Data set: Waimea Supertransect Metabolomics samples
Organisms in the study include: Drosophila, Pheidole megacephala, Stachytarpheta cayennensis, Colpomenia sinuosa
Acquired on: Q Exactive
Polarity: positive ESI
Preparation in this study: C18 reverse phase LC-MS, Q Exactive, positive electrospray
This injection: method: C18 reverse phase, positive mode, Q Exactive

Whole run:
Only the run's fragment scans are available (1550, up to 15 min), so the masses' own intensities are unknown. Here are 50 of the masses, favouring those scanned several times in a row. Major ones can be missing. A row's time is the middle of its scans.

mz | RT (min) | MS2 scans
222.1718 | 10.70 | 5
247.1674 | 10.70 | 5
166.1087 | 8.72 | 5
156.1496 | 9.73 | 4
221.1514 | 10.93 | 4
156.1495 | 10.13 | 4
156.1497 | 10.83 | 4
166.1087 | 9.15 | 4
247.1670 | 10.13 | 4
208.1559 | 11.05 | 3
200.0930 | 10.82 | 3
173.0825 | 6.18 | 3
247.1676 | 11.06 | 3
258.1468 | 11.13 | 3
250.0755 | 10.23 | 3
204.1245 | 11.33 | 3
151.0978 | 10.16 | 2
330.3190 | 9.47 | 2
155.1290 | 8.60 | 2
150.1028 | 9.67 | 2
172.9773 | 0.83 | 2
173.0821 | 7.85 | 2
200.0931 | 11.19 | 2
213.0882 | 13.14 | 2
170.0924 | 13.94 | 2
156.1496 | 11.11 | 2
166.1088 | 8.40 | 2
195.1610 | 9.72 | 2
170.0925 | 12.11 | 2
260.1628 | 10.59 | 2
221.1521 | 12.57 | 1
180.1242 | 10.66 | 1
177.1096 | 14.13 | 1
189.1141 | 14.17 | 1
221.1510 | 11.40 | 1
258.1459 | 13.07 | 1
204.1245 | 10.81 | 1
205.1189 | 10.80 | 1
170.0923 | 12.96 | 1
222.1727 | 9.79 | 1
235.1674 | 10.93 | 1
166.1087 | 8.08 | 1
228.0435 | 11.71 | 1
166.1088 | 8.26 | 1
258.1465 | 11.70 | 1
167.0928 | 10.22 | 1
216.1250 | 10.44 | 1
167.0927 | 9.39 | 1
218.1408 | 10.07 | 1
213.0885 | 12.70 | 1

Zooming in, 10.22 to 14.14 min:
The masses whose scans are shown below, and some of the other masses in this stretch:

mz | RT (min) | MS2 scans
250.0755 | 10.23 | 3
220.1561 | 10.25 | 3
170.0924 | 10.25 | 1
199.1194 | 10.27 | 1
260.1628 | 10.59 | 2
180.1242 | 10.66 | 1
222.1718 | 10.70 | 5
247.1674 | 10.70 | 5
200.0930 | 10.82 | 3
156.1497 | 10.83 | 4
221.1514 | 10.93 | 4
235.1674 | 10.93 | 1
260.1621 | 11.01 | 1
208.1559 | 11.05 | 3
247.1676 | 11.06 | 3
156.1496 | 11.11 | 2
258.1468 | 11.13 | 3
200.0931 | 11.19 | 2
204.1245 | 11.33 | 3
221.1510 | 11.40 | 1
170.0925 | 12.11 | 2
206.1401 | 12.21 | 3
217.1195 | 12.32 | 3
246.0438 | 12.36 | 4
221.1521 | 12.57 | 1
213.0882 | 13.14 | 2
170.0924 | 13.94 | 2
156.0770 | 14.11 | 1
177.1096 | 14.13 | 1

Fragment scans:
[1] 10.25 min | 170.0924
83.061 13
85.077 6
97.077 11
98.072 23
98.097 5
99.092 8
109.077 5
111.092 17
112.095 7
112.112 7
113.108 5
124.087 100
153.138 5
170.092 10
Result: Ion C7H12N3O2+, likely [M+H]+ of C7H11N3O2; structure open.
Annotated peaks: 170.092: precursor; 111.092: C6H11N2+ (loss of CHNO2); 109.077: C6H9N2+ (loss of CH3NO2); 99.092: C5H11N2+ (loss of C2HNO2); 98.097: C6H12N+ (loss of CN2O2); 98.072: C4H8N3+ (loss of C3H4O2); 97.077: C5H9N2+ (loss of C2H3NO2); 85.077: C4H9N2+ (loss of C3H3NO2); 83.061: C4H7N2+ (loss of C3H5NO2)

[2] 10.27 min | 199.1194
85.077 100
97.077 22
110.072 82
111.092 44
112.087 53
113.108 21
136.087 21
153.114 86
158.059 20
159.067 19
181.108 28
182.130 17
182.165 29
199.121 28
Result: Ion C8H15N4O2+, likely [M+H]+ of C8H14N4O2; structure open. Class: Carboxylic acids and derivatives.
Annotated peaks: 199.121: precursor; 181.108: C8H13N4O+ (loss of H2O); 153.114: C7H13N4+ (loss of CH2O2); 113.108: C6H13N2+ (loss of C2H2N2O2); 112.087: C5H10N3+ (loss of C3H5NO2); 111.092: C6H11N2+ (loss of C2H4N2O2); 110.072: C5H8N3+ (loss of C3H7NO2); 97.077: C5H9N2+ (loss of C3H6N2O2); 85.077: C4H9N2+ (loss of C4H6N2O2)
Candidates for C8H14N4O2 [M+H]+, with the chance of each: 2-(2-aminoethylamino)-3-(1H-imidazol-5-yl)propanoic acid, NCCNC(Cc1cnc[nH]1)C(=O)O (0.20); NC(CNCCc1c[nH]cn1)C(=O)O (in silico) (0.03); CC(NNCCc1cnc[nH]1)C(=O)O (in silico) (0.03); none of these (0.74)

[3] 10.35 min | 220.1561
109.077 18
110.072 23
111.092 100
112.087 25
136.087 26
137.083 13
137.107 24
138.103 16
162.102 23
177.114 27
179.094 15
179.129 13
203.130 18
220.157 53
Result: The ion is C11H18N5+. This ion alone may not settle the call.
Annotated peaks: 220.157: precursor; 203.130: C11H15N4+ (loss of NH3); 179.129: C9H15N4+ (loss of C2H3N); 162.102: C9H12N3+ (loss of C2H6N2); 138.103: C7H12N3+ (loss of C4H6N2); 137.107: C8H13N2+ (loss of C3H5N3); 137.083: C6H9N4+ (loss of C5H9N); 112.087: C5H10N3+ (loss of C6H8N2); 111.092: C6H11N2+ (loss of C5H7N3); 110.072: C5H8N3+ (loss of C6H10N2); 109.077: C6H9N2+ (loss of C5H9N3)

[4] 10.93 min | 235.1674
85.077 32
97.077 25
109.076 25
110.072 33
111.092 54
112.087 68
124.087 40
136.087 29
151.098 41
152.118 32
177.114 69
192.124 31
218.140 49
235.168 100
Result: The ion is C11H19N6+. This ion alone may not settle the call.
Annotated peaks: 235.168: precursor; 218.140: C11H16N5+ (loss of NH3); 192.124: C9H14N5+ (loss of C2H5N); 152.118: C8H14N3+ (loss of C3H5N3); 151.098: C7H11N4+ (loss of C4H8N2); 112.087: C5H10N3+ (loss of C6H9N3); 111.092: C6H11N2+ (loss of C5H8N4); 110.072: C5H8N3+ (loss of C6H11N3); 109.076: C6H9N2+ (loss of C5H10N4); 97.077: C5H9N2+ (loss of C6H10N4); 85.077: C4H9N2+ (loss of C7H10N4)

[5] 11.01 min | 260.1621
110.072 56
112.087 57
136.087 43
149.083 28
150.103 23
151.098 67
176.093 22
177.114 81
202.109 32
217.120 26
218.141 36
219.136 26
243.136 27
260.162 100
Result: The ion is C12H18N7+. This ion alone may not settle the call.
Annotated peaks: 260.162: precursor; 243.136: C12H15N6+ (loss of NH3); 219.136: C10H15N6+ (loss of C2H3N); 218.141: C11H16N5+ (loss of CH2N2); 217.120: C10H13N6+ (loss of C2H5N); 202.109: C10H12N5+ (loss of C2H6N2); 176.093: C8H10N5+ (loss of C4H8N2); 151.098: C7H11N4+ (loss of C5H7N3); 150.103: C8H12N3+ (loss of C4H6N4); 149.083: C7H9N4+ (loss of C5H9N3); 112.087: C5H10N3+ (loss of C7H8N4); 110.072: C5H8N3+ (loss of C7H10N4)

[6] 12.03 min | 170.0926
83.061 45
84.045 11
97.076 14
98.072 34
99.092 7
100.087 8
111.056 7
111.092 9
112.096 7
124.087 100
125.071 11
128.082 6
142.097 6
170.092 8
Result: Ion C7H12N3O2+, likely [M+H]+ of C7H11N3O2; structure open.
Annotated peaks: 170.092: precursor; 142.097: C6H12N3O+ (loss of CO); 128.082: C5H10N3O+ (loss of C2H2O); 125.071: C6H9N2O+ (loss of CH3NO); 111.092: C6H11N2+ (loss of CHNO2); 111.056: C5H7N2O+ (loss of C2H5NO); 100.087: C4H10N3+ (loss of C3H2O2); 99.092: C5H11N2+ (loss of C2HNO2); 98.072: C4H8N3+ (loss of C3H4O2); 97.076: C5H9N2+ (loss of C2H3NO2); 84.045: C4H6NO+ (loss of C3H6N2O); 83.061: C4H7N2+ (loss of C3H5NO2)

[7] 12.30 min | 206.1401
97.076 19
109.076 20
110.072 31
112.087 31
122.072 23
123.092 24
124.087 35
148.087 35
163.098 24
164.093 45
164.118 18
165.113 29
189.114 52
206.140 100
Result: The ion is C10H16N5+. This scan alone may not settle the call.
Annotated peaks: 206.140: precursor; 189.114: C10H13N4+ (loss of NH3); 165.113: C8H13N4+ (loss of C2H3N); 164.093: C7H10N5+ (loss of C3H6); 163.098: C8H11N4+ (loss of C2H5N); 148.087: C8H10N3+ (loss of C2H6N2); 123.092: C7H11N2+ (loss of C3H5N3); 112.087: C5H10N3+ (loss of C5H6N2); 110.072: C5H8N3+ (loss of C5H8N2); 109.076: C6H9N2+ (loss of C4H7N3); 97.076: C5H9N2+ (loss of C5H7N3)

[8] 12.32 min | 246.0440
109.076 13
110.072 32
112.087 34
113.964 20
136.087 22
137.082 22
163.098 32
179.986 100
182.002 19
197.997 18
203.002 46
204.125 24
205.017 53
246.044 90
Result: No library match. No formula scored well.

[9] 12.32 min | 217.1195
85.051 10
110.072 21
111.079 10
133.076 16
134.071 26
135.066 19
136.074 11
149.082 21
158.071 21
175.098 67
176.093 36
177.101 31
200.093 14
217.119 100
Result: Best ion formula, uncertain: C10H13N6+.
Annotated peaks: 217.119: precursor; 200.093: C10H10N5+ (loss of NH3); 177.101: C8H11N5+•; 176.093: C8H10N5+ (loss of C2H3N); 175.098: C9H11N4+ (loss of CH2N2); 158.071: C9H8N3+ (loss of CH5N3); 149.082: C7H9N4+ (loss of C3H4N2); 136.074: C6H8N4+•; 135.066: C6H7N4+ (loss of C4H6N2); 133.076: C8H9N2+ (loss of C2H4N4); 110.072: C5H8N3+ (loss of C5H5N3)

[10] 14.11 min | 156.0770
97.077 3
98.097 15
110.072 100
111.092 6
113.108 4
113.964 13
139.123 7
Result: Ion C6H10N3O2+, likely [M+H]+ of C6H9N3O2; structure open.
Annotated peaks: 110.072: C5H8N3+ (loss of CH2O2)
Candidates for C6H9N3O2 [M+H]+, with the chance of each: histidine, NC(Cc1c[nH]cn1)C(=O)O (0.29); 2-(1H-imidazol-5-ylamino)propanoic acid, CC(Nc1cnc[nH]1)C(=O)O (0.08); none of these (0.63)

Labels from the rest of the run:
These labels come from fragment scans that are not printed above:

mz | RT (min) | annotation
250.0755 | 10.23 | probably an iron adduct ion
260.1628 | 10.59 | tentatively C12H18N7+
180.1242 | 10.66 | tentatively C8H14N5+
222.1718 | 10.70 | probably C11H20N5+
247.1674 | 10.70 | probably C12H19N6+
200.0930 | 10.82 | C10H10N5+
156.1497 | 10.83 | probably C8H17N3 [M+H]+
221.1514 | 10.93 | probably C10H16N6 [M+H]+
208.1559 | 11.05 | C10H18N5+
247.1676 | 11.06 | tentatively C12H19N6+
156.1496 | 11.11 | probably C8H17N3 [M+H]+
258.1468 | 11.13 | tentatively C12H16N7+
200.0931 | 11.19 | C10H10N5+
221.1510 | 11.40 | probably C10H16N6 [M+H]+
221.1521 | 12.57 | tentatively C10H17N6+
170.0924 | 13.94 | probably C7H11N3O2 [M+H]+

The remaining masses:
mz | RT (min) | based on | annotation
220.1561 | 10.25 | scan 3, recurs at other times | probably C11H18N5+ (perhaps background, or a peak's tail)
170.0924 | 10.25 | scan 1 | probably C7H11N3O2 [M+H]+
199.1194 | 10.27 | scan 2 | probably C8H14N4O2 [M+H]+
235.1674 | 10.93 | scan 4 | probably C11H19N6+
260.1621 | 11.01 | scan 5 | probably C12H18N7+
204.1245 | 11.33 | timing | probably [M+H-NH3]+ of the molecule that gives 221.1510 (C10H16N6)
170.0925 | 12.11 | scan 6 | probably C7H11N3O2 [M+H]+
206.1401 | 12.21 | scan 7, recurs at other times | probably C10H16N5+ (perhaps background, or a peak's tail)
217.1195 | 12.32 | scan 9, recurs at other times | tentatively C10H13N6+ (perhaps background, or a peak's tail)
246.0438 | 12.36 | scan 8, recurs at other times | unknown (perhaps background, or a peak's tail)
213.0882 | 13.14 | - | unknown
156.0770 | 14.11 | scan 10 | probably C6H9N3O2 [M+H]+
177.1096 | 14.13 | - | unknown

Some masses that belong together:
- At 11.40 min, 2 masses probably come from one molecule, C10H16N6: 221.1510 [M+H]+ and 204.1245 [M+H-NH3]+.